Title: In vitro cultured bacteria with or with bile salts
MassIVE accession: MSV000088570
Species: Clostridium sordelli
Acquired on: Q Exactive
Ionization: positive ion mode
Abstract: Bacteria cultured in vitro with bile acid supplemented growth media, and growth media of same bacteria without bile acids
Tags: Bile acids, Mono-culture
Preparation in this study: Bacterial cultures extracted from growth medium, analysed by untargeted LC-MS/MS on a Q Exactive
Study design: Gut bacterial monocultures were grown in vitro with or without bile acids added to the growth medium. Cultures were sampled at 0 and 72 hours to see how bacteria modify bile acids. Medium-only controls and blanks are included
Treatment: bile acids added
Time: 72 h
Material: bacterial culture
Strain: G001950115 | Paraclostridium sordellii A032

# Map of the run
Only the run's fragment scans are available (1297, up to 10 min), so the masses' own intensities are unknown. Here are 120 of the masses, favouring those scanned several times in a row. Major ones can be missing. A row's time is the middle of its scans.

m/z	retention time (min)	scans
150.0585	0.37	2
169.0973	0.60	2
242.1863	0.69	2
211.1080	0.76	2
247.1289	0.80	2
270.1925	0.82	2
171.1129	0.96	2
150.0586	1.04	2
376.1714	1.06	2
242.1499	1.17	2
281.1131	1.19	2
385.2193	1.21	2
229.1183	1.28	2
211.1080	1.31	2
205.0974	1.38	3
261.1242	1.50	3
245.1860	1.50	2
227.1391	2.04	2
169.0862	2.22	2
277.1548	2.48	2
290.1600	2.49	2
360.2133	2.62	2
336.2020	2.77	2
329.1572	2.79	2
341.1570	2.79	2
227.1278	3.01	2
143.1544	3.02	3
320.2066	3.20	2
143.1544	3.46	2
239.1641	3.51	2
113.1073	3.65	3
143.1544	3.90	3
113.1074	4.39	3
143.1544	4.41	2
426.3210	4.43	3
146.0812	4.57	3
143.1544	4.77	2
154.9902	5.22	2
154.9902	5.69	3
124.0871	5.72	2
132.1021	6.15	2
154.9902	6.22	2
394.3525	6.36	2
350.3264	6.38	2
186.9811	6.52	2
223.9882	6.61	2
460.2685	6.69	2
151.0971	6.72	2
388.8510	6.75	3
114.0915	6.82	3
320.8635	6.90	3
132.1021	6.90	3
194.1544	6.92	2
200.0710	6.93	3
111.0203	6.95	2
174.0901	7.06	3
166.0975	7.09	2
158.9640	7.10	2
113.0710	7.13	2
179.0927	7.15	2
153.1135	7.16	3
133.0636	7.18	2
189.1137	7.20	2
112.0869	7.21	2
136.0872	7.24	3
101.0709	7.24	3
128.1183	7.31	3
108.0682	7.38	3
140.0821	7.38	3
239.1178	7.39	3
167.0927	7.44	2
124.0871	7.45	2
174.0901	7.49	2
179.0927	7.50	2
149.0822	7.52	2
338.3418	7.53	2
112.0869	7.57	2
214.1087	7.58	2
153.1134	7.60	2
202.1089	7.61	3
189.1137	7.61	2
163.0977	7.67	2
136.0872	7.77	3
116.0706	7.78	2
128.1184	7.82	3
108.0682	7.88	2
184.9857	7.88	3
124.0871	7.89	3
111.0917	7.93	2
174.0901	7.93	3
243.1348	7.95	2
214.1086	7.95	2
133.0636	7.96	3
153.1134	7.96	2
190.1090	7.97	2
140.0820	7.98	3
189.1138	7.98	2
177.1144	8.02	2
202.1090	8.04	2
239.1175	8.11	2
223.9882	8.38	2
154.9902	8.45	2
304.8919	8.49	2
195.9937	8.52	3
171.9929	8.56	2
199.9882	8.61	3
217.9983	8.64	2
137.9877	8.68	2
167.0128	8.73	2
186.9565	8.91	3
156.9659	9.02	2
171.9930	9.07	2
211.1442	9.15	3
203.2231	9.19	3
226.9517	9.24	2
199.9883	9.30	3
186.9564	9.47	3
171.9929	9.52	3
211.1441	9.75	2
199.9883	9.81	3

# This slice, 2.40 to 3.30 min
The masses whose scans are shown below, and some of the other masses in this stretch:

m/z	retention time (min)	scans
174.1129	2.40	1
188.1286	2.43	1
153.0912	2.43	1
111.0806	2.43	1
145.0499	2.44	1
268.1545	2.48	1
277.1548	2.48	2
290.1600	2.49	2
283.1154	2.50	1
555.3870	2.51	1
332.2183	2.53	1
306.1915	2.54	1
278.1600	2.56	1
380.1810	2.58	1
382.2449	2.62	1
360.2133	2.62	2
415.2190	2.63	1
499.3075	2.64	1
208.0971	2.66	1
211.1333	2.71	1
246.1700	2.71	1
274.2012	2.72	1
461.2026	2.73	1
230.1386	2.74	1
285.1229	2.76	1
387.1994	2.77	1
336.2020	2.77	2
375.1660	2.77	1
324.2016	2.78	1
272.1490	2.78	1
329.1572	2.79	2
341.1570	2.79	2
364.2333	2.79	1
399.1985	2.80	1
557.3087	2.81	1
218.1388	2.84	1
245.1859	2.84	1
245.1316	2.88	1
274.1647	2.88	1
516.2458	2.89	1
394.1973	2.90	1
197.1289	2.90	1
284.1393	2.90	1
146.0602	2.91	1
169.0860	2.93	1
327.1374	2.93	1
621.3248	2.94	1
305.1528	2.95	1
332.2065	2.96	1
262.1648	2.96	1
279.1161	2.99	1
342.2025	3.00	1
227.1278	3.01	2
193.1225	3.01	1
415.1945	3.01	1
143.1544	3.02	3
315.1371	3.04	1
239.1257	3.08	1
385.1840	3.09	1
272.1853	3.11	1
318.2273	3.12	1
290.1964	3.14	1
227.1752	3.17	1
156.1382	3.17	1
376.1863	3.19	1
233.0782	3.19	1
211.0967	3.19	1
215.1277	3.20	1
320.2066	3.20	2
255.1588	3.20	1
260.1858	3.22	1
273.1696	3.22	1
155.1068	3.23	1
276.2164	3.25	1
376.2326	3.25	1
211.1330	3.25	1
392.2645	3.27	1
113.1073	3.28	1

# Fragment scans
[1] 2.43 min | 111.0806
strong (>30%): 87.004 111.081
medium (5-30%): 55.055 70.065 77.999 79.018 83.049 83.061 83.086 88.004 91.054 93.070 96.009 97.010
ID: Neutral losses: H2O to 93.070, C2H4 to 83.049. Fragments with one fitting formula: 93.070 C7H9+, 83.086 C6H11+, 83.061 C4H7N2+, 83.049 C5H7O+, 70.065 C4H8N+, 55.055 C4H7+. Commonly read as 70.065 (proline immonium), though other structures fit.

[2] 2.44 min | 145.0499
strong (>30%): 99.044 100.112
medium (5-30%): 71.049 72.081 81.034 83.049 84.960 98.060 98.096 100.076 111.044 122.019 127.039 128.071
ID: Ion formula C6H9O4+; adduct and structure open.

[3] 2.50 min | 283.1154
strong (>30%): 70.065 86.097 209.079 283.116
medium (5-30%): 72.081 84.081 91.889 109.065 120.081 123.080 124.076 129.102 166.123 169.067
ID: Fragments with one fitting formula: 129.102 C6H13N2O+, 124.076 C7H10NO+, 123.080 C8H11O+, 120.081 C8H10N+, 109.065 C7H9O+, 86.097 C5H12N+, 84.081 C5H10N+, 72.081 C4H10N+, 70.065 C4H8N+. Commonly read as 120.081 (phenylalanine immonium), 86.097 (leucine or isoleucine immonium), 84.081 (lysine or pipecolate immonium), though other structures fit.

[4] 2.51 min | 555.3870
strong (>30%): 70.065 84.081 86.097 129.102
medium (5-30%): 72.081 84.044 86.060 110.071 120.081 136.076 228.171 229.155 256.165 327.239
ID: C27H51N6O6+; most likely C27H50N6O6 as [M+H]+. No structure assigned.
Peak assignments: m/z 327.239 C16H31N4O3+ | m/z 256.165 C12H22N3O3+ | m/z 229.155 C11H21N2O3+ | m/z 228.171 C11H22N3O2+ | m/z 136.076 C8H10NO+ | m/z 129.102 C6H13N2O+ | m/z 120.081 C8H10N+ | m/z 110.071 C5H8N3+ | m/z 86.097 C5H12N+ | m/z 86.060 C4H8NO+ | m/z 84.081 C5H10N+ | m/z 84.044 C4H6NO+ | m/z 72.081 C4H10N+ | m/z 70.065 C4H8N+

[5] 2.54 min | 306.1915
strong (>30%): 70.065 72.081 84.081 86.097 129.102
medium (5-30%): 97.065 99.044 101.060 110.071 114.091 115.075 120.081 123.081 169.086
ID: Fragments with one fitting formula: 129.102 C6H13N2O+, 115.075 C6H11O2+, 114.091 C6H12NO+, 110.071 C5H8N3+, 101.060 C5H9O2+, 86.097 C5H12N+, 84.081 C5H10N+, 72.081 C4H10N+, 70.065 C4H8N+. Commonly read as 86.097 (leucine or isoleucine immonium), 84.081 (lysine or pipecolate immonium), 70.065 (proline immonium), though other structures fit.

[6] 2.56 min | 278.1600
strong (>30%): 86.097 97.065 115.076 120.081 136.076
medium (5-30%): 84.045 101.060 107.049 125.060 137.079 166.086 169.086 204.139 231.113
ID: Best ion formula, uncertain: C12H24NO6+. This spectrum alone may not be enough to confirm it.
Peak assignments: m/z 169.086 C9H13O3+ | m/z 166.086 C9H12NO2+ | m/z 125.060 C7H9O2+ | m/z 115.076 C6H11O2+ | m/z 107.049 C7H7O+ | m/z 101.060 C5H9O2+ | m/z 97.065 C6H9O+

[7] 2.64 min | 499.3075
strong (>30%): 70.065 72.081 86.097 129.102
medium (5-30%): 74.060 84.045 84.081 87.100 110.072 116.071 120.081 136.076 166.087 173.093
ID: Fragments with one fitting formula: 136.076 C8H10NO+, 129.102 C6H13N2O+, 120.081 C8H10N+, 116.071 C5H10NO2+, 86.097 C5H12N+, 84.081 C5H10N+, 84.045 C4H6NO+, 74.060 C3H8NO+, 72.081 C4H10N+, 70.065 C4H8N+. Commonly read as 120.081 (phenylalanine immonium), 86.097 (leucine or isoleucine immonium), 84.081 (lysine or pipecolate immonium), though other structures fit.

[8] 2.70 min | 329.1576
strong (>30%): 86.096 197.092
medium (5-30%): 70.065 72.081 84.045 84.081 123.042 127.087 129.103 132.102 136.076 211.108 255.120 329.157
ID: Fragments with one fitting formula: 136.076 C8H10NO+, 132.102 C6H14NO2+, 129.103 C6H13N2O+, 127.087 C6H11N2O+, 86.096 C5H12N+, 84.081 C5H10N+, 84.045 C4H6NO+, 72.081 C4H10N+, 70.065 C4H8N+. Commonly read as 86.096 (leucine or isoleucine immonium), though other structures fit.

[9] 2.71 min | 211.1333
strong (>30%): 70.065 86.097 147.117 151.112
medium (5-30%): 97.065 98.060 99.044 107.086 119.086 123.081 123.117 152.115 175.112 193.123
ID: Neutral losses: H2O to 193.123, 2 H2O to 175.112, C2H4O2 to 151.112, CH2O2 + H2O to 147.117. Fragments with one fitting formula: 151.112 C10H15O+, 147.117 C11H15+, 123.117 C9H15+, 123.081 C8H11O+, 119.086 C9H11+, 107.086 C8H11+, 97.065 C6H9O+, 86.097 C5H12N+. Commonly read as 86.097 (leucine or isoleucine immonium), though other structures fit.

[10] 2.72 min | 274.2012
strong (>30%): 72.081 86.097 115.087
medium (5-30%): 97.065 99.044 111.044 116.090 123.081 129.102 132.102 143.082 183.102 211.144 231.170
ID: Best ion formula, uncertain: C14H28NO4+.
Peak assignments: m/z 123.081 C8H11O+ | m/z 111.044 C6H7O2+ | m/z 99.044 C5H7O2+ | m/z 97.065 C6H9O+

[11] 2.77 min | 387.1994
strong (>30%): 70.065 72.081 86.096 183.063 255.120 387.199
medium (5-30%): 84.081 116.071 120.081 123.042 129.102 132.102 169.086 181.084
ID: Fragments with one fitting formula: 132.102 C6H14NO2+, 129.102 C6H13N2O+, 120.081 C8H10N+, 116.071 C5H10NO2+, 86.096 C5H12N+, 84.081 C5H10N+, 72.081 C4H10N+, 70.065 C4H8N+. Commonly read as 120.081 (phenylalanine immonium), 86.096 (leucine or isoleucine immonium), 84.081 (lysine or pipecolate immonium), though other structures fit. Formula candidates: C15H27N6O6+, score 0.09.

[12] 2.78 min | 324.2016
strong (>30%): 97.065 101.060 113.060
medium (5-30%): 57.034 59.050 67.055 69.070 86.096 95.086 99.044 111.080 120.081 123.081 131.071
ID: C14H30NO7+; most likely C14H26O7 as [M+NH4]+. No structure assigned.
Peak assignments: m/z 131.071 C6H11O3+ | m/z 123.081 C8H11O+ | m/z 113.060 C6H9O2+ | m/z 111.080 C7H11O+ | m/z 101.060 C5H9O2+ | m/z 99.044 C5H7O2+ | m/z 97.065 C6H9O+ | m/z 95.086 C7H11+ | m/z 69.070 C5H9+ | m/z 67.055 C5H7+ | m/z 59.050 C3H7O+ | m/z 57.034 C3H5O+

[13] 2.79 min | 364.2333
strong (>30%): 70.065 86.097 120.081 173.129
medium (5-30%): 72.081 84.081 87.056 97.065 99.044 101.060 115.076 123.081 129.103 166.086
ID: Best ion formula, uncertain: C17H34NO7+. This scan alone may not settle the call.
Peak assignments: m/z 166.086 C9H12NO2+ | m/z 123.081 C8H11O+ | m/z 115.076 C6H11O2+ | m/z 101.060 C5H9O2+ | m/z 99.044 C5H7O2+ | m/z 97.065 C6H9O+

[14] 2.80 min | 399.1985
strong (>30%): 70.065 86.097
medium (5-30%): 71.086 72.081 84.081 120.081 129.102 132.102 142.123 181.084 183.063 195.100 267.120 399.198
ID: Fragments with one fitting formula: 142.123 C8H16NO+, 132.102 C6H14NO2+, 129.102 C6H13N2O+, 120.081 C8H10N+, 86.097 C5H12N+, 84.081 C5H10N+, 72.081 C4H10N+, 71.086 C5H11+, 70.065 C4H8N+. Commonly read as 120.081 (phenylalanine immonium), 86.097 (leucine or isoleucine immonium), 84.081 (lysine or pipecolate immonium), though other structures fit. Formula candidates: C16H27N6O6+, score 0.26.

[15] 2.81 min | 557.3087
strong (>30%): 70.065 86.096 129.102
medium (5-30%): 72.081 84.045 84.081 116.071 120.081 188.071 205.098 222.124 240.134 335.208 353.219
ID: C28H41N6O6+; most likely C28H40N6O6 as [M+H]+. No structure assigned.
Peak assignments: m/z 353.219 C17H29N4O4+ | m/z 335.208 C17H27N4O3+ | m/z 240.134 C11H18N3O3+ | m/z 222.124 C11H16N3O2+ | m/z 205.098 C11H13N2O2+ | m/z 188.071 C11H10NO2+ | m/z 129.102 C6H13N2O+ | m/z 120.081 C8H10N+ | m/z 116.071 C5H10NO2+ | m/z 86.096 C5H12N+ | m/z 84.081 C5H10N+ | m/z 84.045 C4H6NO+ | m/z 72.081 C4H10N+ | m/z 70.065 C4H8N+
Candidates for C28H40N6O6 [M+H]+, with the chance of each: CCC(C)C(NC(=O)C(CCCCN)NC(=O)C1CCC(=O)N1)C(=O)NC(Cc1c[nH]c2ccccc12)C(=O)O (in silico) 14% | something else 86%

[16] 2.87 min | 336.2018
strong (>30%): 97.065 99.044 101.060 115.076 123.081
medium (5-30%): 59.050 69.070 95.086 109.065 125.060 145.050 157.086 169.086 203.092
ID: C15H30NO7+; most likely C15H26O7 as [M+NH4]+. No structure assigned.
Peak assignments: m/z 203.092 C9H15O5+ | m/z 169.086 C9H13O3+ | m/z 157.086 C8H13O3+ | m/z 145.050 C6H9O4+ | m/z 125.060 C7H9O2+ | m/z 123.081 C8H11O+ | m/z 115.076 C6H11O2+ | m/z 109.065 C7H9O+ | m/z 101.060 C5H9O2+ | m/z 99.044 C5H7O2+ | m/z 97.065 C6H9O+ | m/z 95.086 C7H11+ | m/z 69.070 C5H9+ | m/z 59.050 C3H7O+

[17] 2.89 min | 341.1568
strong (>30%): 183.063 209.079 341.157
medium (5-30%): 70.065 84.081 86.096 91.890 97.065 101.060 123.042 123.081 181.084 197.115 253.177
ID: Comes out with scan 16, and the two masses fit one molecule, C15H26O7, as [M+NH4]+ there and [M+Na]+ here. Going by this scan only: Fragments with one fitting formula: 123.081 C8H11O+, 101.060 C5H9O2+, 97.065 C6H9O+, 86.096 C5H12N+, 84.081 C5H10N+, 70.065 C4H8N+. Commonly read as 86.096 (leucine or isoleucine immonium), 70.065 (proline immonium), though other structures fit.

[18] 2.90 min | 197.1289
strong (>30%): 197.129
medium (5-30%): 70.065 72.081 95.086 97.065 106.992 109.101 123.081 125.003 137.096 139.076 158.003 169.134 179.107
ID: Best ion formula, uncertain: C10H17N2O2+. Possibly formed in the source.
Peak assignments: m/z 197.129 precursor | m/z 169.134 C9H17N2O+ (loss of CO) | m/z 139.076 C8H11O2+ (loss of C2H6N2) | m/z 137.096 C9H13O+ (loss of CH4N2O) | m/z 123.081 C8H11O+ (loss of C2H6N2O) | m/z 109.101 C8H13+ (loss of C2H4N2O2) | m/z 97.065 C6H9O+ | m/z 95.086 C7H11+ | m/z 72.081 C4H10N+ | m/z 70.065 C4H8N+

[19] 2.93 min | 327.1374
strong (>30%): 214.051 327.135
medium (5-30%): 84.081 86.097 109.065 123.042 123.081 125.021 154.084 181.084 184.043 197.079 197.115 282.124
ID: Fragments with one fitting formula: 123.081 C8H11O+, 109.065 C7H9O+, 86.097 C5H12N+, 84.081 C5H10N+. Commonly read as 86.097 (leucine or isoleucine immonium), though other structures fit.

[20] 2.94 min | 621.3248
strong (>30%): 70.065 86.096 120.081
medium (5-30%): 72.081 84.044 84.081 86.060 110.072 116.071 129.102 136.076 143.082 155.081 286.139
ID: Ion formula C29H45N6O9+; adduct and structure open. This scan alone may not settle the call.
Peak assignments: m/z 155.081 C7H11N2O2+ | m/z 143.082 C6H11N2O2+ | m/z 136.076 C8H10NO+ | m/z 129.102 C6H13N2O+ | m/z 120.081 C8H10N+ | m/z 116.071 C5H10NO2+ | m/z 110.072 C5H8N3+ | m/z 86.096 C5H12N+ | m/z 86.060 C4H8NO+ | m/z 84.081 C5H10N+ | m/z 84.044 C4H6NO+ | m/z 72.081 C4H10N+ | m/z 70.065 C4H8N+

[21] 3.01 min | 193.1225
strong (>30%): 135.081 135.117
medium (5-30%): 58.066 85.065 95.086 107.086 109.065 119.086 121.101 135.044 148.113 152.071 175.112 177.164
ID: C12H17O2+; most likely C12H16O2 as [M+H]+. No structure assigned.
Peak assignments: m/z 175.112 C12H15O+ (loss of H2O) | m/z 135.117 C10H15+ (loss of C2H2O2) | m/z 135.081 C9H11O+ (loss of C3H6O) | m/z 135.044 C8H7O2+ (loss of C4H10) | m/z 121.101 C9H13+ (loss of C3H4O2) | m/z 119.086 C9H11+ (loss of C3H6O2) | m/z 109.065 C7H9O+ (loss of C5H8O) | m/z 107.086 C8H11+ (loss of C4H6O2) | m/z 95.086 C7H11+ (loss of C5H6O2) | m/z 85.065 C5H9O+

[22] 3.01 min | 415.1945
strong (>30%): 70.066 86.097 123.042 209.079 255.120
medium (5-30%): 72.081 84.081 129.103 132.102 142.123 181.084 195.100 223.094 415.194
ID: Fragments with one fitting formula: 142.123 C8H16NO+, 132.102 C6H14NO2+, 129.103 C6H13N2O+, 86.097 C5H12N+, 84.081 C5H10N+, 72.081 C4H10N+, 70.066 C4H8N+. Commonly read as 86.097 (leucine or isoleucine immonium), 84.081 (lysine or pipecolate immonium), 70.066 (proline immonium), though other structures fit.

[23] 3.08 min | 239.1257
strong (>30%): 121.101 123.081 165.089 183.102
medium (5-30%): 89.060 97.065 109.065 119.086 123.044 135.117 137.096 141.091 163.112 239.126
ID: Best ion formula, uncertain: C11H20NaO4+. This spectrum alone may not be enough to confirm it.
Peak assignments: m/z 239.126 precursor | m/z 183.102 C10H15O3+ | m/z 165.089 C8H14NaO2+ (loss of C3H6O2) | m/z 163.112 C11H15O+ | m/z 141.091 C8H13O2+ (loss of C3H7NaO2) | m/z 137.096 C9H13O+ | m/z 135.117 C10H15+ | m/z 123.081 C8H11O+ | m/z 123.044 C7H7O2+ | m/z 121.101 C9H13+ | m/z 119.086 C9H11+ | m/z 109.065 C7H9O+ | m/z 97.065 C6H9O+ | m/z 89.060 C4H9O2+

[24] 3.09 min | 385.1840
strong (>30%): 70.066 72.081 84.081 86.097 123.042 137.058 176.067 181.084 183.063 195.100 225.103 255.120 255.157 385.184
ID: Fragments with one fitting formula: 86.097 C5H12N+, 84.081 C5H10N+, 72.081 C4H10N+, 70.066 C4H8N+. Commonly read as 86.097 (leucine or isoleucine immonium), 84.081 (lysine or pipecolate immonium), 70.066 (proline immonium), though other structures fit.

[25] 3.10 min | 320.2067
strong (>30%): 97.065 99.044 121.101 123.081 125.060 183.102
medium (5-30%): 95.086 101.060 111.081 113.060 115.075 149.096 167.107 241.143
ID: C15H30NO6+; most likely C15H26O6 as [M+NH4]+. No structure assigned.
Peak assignments: m/z 241.143 C13H21O4+ | m/z 167.107 C10H15O2+ | m/z 149.096 C10H13O+ | m/z 125.060 C7H9O2+ | m/z 123.081 C8H11O+ | m/z 121.101 C9H13+ | m/z 115.075 C6H11O2+ | m/z 113.060 C6H9O2+ | m/z 111.081 C7H11O+ | m/z 101.060 C5H9O2+ | m/z 99.044 C5H7O2+ | m/z 97.065 C6H9O+ | m/z 95.086 C7H11+

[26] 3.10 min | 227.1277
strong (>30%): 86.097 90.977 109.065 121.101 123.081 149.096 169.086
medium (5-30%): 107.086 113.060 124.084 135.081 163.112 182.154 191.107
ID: Neutral losses: 2 H2O to 191.107, CH2O2 + H2O to 163.112. Fragments with one fitting formula: 149.096 C10H13O+, 135.081 C9H11O+, 123.081 C8H11O+, 121.101 C9H13+, 113.060 C6H9O2+, 109.065 C7H9O+, 107.086 C8H11+, 86.097 C5H12N+. Commonly read as 86.097 (leucine or isoleucine immonium), though other structures fit.

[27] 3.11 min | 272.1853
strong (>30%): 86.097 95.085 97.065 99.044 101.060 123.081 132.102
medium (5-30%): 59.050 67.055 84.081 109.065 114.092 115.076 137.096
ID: Best ion formula, uncertain: C14H26NO4+. This scan alone may not settle the call.
Peak assignments: m/z 137.096 C9H13O+ | m/z 123.081 C8H11O+ | m/z 115.076 C6H11O2+ | m/z 109.065 C7H9O+ | m/z 101.060 C5H9O2+ | m/z 99.044 C5H7O2+ | m/z 97.065 C6H9O+ | m/z 95.085 C7H11+ | m/z 67.055 C5H7+ | m/z 59.050 C3H7O+

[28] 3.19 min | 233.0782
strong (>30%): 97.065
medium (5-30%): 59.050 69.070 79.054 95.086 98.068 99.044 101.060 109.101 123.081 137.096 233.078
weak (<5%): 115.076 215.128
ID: Likely 2-(2-Hydroxyethoxy)ethyl benzoate, O=C(OCCOCCO)c1ccccc1 (C11H14O4, [M+Na]+). Another ion of the same compound would help confirm this.
Peak assignments: m/z 233.078 precursor | m/z 137.096 C9H13O+ (loss of C2HNaO3) | m/z 123.081 C8H11O+ | m/z 115.076 C6H11O2+ | m/z 109.101 C8H13+ | m/z 101.060 C5H9O2+ | m/z 99.044 C5H7O2+ | m/z 97.065 C6H9O+ | m/z 95.086 C7H11+ | m/z 79.054 C6H7+ (piece *c1ccccc1) | m/z 69.070 C5H9+ | m/z 59.050 C3H7O+

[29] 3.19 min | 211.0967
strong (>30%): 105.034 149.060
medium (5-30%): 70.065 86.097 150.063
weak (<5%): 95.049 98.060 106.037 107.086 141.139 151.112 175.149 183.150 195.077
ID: Comes out with scan 28, and the two masses fit one molecule, C11H14O4, as [M+Na]+ there and [M+H]+ here. Likely 2-(2-Hydroxyethoxy)ethyl benzoate, O=C(OCCOCCO)c1ccccc1 (C11H14O4, [M+H]+).
Peak assignments: m/z 149.060 C9H9O2+ (piece *CCOC(=O)c1ccccc1) | m/z 105.034 C7H5O+ benzoyl
Candidates for C11H14O4 [M+H]+, with the chance of each: 2-(2-Hydroxyethoxy)ethyl benzoate, O=C(OCCOCCO)c1ccccc1 73% | something else 27%

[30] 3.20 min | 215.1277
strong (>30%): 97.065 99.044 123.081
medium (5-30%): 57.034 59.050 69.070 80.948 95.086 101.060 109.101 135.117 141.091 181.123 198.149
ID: C11H19O4+; most likely C11H18O4 as [M+H]+. No structure assigned.
Peak assignments: m/z 141.091 C8H13O2+ (loss of C3H6O2) | m/z 135.117 C10H15+ (loss of CH4O4) | m/z 123.081 C8H11O+ (loss of C3H8O3) | m/z 109.101 C8H13+ | m/z 101.060 C5H9O2+ | m/z 99.044 C5H7O2+ | m/z 97.065 C6H9O+ | m/z 95.086 C7H11+ | m/z 69.070 C5H9+ | m/z 59.050 C3H7O+ | m/z 57.034 C3H5O+

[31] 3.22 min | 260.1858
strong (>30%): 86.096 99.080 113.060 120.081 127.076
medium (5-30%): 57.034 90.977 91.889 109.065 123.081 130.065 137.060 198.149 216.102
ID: Best ion formula, uncertain: C13H26NO4+.
Peak assignments: m/z 198.149 C11H20NO2+ (loss of C2H6O2) | m/z 137.060 C8H9O2+ | m/z 130.065 C9H8N+ | m/z 127.076 C7H11O2+ | m/z 123.081 C8H11O+ | m/z 120.081 C8H10N+ | m/z 113.060 C6H9O2+ | m/z 109.065 C7H9O+ | m/z 99.080 C6H11O+ | m/z 86.096 C5H12N+ | m/z 57.034 C3H5O+

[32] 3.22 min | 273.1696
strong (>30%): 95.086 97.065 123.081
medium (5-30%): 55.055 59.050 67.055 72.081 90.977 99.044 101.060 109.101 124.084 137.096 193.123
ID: Best ion formula, uncertain: C14H25O5+.
Peak assignments: m/z 193.123 C12H17O2+ | m/z 137.096 C9H13O+ | m/z 123.081 C8H11O+ | m/z 109.101 C8H13+ | m/z 101.060 C5H9O2+ | m/z 99.044 C5H7O2+ | m/z 97.065 C6H9O+ | m/z 95.086 C7H11+ | m/z 67.055 C5H7+ | m/z 59.050 C3H7O+ | m/z 55.055 C4H7+

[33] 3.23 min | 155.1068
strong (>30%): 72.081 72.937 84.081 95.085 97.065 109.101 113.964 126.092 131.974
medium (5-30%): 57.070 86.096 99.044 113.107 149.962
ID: Neutral losses: CH2O2 to 109.101, C4H8 to 99.044, C2H4O2 to 95.085. Fragments with one fitting formula: 126.092 C7H12NO+, 113.107 C6H13N2+, 109.101 C8H13+, 97.065 C6H9O+, 95.085 C7H11+, 86.096 C5H12N+, 84.081 C5H10N+, 57.070 C4H9+. Commonly read as 86.096 (leucine or isoleucine immonium), 84.081 (lysine or pipecolate immonium), though other structures fit.

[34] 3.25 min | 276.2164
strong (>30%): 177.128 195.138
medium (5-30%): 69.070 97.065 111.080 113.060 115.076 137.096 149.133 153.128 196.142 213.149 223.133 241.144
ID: C14H30NO4+; most likely C14H26O4 as [M+NH4]+. No structure assigned.
Peak assignments: m/z 213.149 C12H21O3+ | m/z 195.138 C12H19O2+ | m/z 177.128 C12H17O+ | m/z 149.133 C11H17+ | m/z 137.096 C9H13O+ | m/z 115.076 C6H11O2+ | m/z 113.060 C6H9O2+ | m/z 111.080 C7H11O+ | m/z 97.065 C6H9O+ | m/z 69.070 C5H9+

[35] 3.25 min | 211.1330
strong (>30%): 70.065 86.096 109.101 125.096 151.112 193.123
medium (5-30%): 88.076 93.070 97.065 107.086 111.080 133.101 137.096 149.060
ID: Neutral losses: H2O to 193.123, C2H4O2 to 151.112. Fragments with one fitting formula: 151.112 C10H15O+, 137.096 C9H13O+, 133.101 C10H13+, 125.096 C8H13O+, 109.101 C8H13+, 107.086 C8H11+, 97.065 C6H9O+, 93.070 C7H9+, 88.076 C4H10NO+, 86.096 C5H12N+. Commonly read as 86.096 (leucine or isoleucine immonium), though other structures fit.

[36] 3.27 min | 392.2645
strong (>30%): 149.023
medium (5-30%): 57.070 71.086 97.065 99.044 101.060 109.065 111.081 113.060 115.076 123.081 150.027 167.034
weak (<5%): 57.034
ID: C19H38NO7+; most likely C19H34O7 as [M+NH4]+. No structure assigned.
Peak assignments: m/z 167.034 C8H7O4+ | m/z 149.023 C8H5O3+ | m/z 123.081 C8H11O+ | m/z 115.076 C6H11O2+ | m/z 113.060 C6H9O2+ | m/z 111.081 C7H11O+ | m/z 109.065 C7H9O+ | m/z 101.060 C5H9O2+ | m/z 99.044 C5H7O2+ | m/z 97.065 C6H9O+ | m/z 71.086 C5H11+ | m/z 57.070 C4H9+ | m/z 57.034 C3H5O+

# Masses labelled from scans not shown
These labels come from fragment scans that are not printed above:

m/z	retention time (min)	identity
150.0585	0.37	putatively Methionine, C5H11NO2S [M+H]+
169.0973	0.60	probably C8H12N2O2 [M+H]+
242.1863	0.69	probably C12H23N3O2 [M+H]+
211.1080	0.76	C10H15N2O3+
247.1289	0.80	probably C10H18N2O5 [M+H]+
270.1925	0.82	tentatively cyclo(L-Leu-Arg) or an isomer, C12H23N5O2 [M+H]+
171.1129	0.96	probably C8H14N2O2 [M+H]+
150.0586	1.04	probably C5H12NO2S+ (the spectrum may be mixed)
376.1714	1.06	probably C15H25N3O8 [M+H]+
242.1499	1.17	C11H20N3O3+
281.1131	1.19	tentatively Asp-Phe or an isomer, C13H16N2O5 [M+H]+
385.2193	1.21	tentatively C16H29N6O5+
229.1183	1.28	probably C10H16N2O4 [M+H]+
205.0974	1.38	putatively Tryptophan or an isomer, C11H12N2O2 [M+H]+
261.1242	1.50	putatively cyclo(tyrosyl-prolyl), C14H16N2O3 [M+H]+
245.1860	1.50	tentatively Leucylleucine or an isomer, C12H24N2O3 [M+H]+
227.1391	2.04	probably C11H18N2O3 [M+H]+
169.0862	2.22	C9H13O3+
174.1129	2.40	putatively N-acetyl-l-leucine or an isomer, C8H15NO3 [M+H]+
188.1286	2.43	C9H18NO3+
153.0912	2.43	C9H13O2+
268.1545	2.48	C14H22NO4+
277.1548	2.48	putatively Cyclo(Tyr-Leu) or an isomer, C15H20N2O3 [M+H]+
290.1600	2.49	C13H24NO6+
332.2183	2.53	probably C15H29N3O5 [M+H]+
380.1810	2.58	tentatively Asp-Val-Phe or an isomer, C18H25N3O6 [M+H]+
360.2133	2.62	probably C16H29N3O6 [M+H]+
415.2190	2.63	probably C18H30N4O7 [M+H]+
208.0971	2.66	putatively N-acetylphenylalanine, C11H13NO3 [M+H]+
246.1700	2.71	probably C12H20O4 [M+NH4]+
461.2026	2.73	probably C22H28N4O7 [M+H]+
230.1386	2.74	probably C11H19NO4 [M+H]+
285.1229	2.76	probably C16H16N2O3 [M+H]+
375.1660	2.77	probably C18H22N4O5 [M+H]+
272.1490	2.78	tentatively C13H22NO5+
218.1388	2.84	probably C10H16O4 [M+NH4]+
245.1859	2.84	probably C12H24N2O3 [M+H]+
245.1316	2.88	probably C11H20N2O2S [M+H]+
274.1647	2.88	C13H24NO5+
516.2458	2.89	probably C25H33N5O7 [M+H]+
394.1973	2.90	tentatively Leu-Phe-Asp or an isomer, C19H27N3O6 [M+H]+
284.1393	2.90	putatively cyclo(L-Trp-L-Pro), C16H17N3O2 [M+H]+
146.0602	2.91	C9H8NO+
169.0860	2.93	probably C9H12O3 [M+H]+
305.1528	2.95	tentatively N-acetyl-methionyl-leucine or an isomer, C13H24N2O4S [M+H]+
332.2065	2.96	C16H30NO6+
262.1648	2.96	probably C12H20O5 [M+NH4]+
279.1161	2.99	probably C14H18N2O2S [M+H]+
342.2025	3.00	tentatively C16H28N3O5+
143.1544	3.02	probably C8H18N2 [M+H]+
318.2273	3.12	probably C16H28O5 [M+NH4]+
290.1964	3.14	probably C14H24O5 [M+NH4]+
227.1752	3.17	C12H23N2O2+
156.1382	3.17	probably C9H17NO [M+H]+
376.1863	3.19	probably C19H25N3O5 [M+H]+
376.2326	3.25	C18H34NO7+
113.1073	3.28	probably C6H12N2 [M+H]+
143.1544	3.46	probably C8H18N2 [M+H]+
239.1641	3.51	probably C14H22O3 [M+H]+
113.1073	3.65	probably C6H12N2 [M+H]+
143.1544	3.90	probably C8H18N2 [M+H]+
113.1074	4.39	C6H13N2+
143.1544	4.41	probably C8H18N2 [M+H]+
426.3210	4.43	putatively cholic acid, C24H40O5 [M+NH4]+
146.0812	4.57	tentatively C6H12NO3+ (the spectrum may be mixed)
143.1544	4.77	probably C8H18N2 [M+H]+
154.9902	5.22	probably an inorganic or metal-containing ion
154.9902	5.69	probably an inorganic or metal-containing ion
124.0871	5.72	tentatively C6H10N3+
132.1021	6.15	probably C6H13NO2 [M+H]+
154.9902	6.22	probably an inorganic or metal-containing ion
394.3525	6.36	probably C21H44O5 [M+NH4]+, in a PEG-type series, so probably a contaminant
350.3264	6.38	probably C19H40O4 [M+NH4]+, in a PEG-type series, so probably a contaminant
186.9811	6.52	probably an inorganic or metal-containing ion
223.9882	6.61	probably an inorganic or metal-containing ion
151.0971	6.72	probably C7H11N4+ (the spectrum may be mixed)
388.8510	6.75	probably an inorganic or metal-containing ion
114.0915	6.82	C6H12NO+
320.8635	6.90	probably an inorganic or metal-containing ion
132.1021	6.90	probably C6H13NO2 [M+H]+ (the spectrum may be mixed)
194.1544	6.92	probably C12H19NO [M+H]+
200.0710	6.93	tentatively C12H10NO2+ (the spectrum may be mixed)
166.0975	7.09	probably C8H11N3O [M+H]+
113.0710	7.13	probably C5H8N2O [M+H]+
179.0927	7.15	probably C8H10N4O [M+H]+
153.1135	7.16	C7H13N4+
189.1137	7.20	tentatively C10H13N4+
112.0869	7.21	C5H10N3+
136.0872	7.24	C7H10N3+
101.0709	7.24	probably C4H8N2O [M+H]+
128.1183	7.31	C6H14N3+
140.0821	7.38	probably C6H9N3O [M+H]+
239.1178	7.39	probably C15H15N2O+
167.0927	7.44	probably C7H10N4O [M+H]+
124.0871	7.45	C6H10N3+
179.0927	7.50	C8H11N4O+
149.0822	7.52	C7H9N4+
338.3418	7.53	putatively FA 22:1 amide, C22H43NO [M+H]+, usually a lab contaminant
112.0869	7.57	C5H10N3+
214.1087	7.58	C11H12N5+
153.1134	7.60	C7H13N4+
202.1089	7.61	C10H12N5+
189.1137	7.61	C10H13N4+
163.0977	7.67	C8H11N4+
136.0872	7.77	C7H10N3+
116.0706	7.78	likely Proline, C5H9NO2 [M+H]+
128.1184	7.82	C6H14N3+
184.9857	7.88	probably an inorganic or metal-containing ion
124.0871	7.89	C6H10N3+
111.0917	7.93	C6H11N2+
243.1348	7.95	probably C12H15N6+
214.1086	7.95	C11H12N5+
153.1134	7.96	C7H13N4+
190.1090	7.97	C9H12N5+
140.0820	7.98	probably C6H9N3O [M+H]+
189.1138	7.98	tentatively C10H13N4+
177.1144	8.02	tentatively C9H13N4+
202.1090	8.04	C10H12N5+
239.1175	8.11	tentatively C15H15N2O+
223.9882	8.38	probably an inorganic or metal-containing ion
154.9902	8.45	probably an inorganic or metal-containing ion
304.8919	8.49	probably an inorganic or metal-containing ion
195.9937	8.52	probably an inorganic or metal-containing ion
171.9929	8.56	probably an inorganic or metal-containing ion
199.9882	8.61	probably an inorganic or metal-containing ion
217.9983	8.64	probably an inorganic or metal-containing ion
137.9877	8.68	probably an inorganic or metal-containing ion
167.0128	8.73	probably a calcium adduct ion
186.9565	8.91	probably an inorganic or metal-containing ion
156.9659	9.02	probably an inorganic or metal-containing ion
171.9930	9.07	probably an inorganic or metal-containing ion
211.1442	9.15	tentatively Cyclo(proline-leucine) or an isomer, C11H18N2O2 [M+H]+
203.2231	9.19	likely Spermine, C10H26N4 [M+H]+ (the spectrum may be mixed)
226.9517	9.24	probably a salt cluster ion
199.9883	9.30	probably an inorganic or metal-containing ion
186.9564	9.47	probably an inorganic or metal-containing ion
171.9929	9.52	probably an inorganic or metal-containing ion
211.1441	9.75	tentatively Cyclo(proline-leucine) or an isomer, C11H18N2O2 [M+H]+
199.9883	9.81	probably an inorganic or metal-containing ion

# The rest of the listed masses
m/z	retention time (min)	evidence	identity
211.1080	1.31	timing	probably [M+H-H2O]+ of the molecule that gives 229.1183 (C10H16N2O4)
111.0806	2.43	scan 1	unassigned
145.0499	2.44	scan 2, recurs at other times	probably C6H9O4+ (perhaps background, or a peak's tail)
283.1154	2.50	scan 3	unassigned
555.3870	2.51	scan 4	probably C27H50N6O6 [M+H]+
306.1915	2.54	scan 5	unassigned
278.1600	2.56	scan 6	tentatively C12H24NO6+
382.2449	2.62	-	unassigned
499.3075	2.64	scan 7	unassigned
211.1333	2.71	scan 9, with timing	probably [M+H-H2O]+ of the molecule that gives 246.1700 (C12H20O4)
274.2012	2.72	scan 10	tentatively C14H28NO4+
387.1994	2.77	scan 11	unassigned
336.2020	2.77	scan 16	probably C15H26O7 [M+NH4]+
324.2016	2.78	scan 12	probably C14H26O7 [M+NH4]+
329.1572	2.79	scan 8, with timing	probably [M+Na]+ of the molecule that gives 324.2016 (C14H26O7)
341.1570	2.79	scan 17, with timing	probably [M+Na]+ of the molecule that gives 336.2020 (C15H26O7)
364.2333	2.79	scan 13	tentatively C17H34NO7+
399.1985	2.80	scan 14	unassigned
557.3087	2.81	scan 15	probably C28H40N6O6 [M+H]+
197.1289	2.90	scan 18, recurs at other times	tentatively C10H17N2O2+ (perhaps background, or a peak's tail)
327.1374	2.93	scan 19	unassigned
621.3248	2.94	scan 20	probably C29H45N6O9+
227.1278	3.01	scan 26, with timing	probably [M+H-H2O]+ of the molecule that gives 262.1648 (C12H20O5)
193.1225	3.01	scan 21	probably C12H16O2 [M+H]+
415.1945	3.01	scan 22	unassigned
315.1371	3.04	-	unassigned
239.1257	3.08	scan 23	tentatively C11H20NaO4+
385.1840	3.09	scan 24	unassigned
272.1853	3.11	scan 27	tentatively C14H26NO4+
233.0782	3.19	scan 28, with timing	probably [M+Na]+ of the molecule that gives 211.0967 (likely 2-(2-Hydroxyethoxy)ethyl benzoate), usually a lab contaminant
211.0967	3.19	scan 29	likely 2-(2-Hydroxyethoxy)ethyl benzoate, C11H14O4 [M+H]+, usually a lab contaminant
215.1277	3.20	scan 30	probably C11H18O4 [M+H]+
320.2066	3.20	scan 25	probably C15H26O6 [M+NH4]+
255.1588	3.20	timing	probably [M+H-H2O]+ of the molecule that gives 290.1964 (C14H24O5)
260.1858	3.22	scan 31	tentatively C13H26NO4+
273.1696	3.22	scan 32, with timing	probably [M+H]+ of the molecule that gives 290.1964 (C14H24O5)
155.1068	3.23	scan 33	unassigned
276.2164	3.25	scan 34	probably C14H26O4 [M+NH4]+
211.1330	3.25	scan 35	unassigned
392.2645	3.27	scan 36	probably C19H34O7 [M+NH4]+
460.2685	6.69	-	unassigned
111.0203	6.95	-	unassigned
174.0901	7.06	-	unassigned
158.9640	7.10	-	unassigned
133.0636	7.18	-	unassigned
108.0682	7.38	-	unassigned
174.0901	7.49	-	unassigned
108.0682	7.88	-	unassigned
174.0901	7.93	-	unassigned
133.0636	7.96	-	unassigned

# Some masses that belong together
- At 1.28 min, 2 masses probably come from one molecule, C10H16N2O4: 229.1183 [M+H]+ and 211.1080 [M+H-H2O]+.
- At 2.71 min, 2 masses probably come from one molecule, C12H20O4: 246.1700 [M+NH4]+ and 211.1333 [M+H-H2O]+.
- At 2.77 min, 2 masses probably come from one molecule, C15H26O7: 336.2020 [M+NH4]+ and 341.1570 [M+Na]+.
- At 2.78 min, 2 masses probably come from one molecule, C14H26O7: 324.2016 [M+NH4]+ and 329.1572 [M+Na]+.
- At 2.96 min, 2 masses probably come from one molecule, C12H20O5: 262.1648 [M+NH4]+ and 227.1278 [M+H-H2O]+.
- At 3.14 min, 3 masses probably come from one molecule, C14H24O5: 290.1964 [M+NH4]+, 273.1696 [M+H]+ and 255.1588 [M+H-H2O]+.
- At 3.19 min, 2 masses probably come from one molecule, likely 2-(2-Hydroxyethoxy)ethyl benzoate (C11H14O4), usually a lab contaminant: 211.0967 [M+H]+ and 233.0782 [M+Na]+.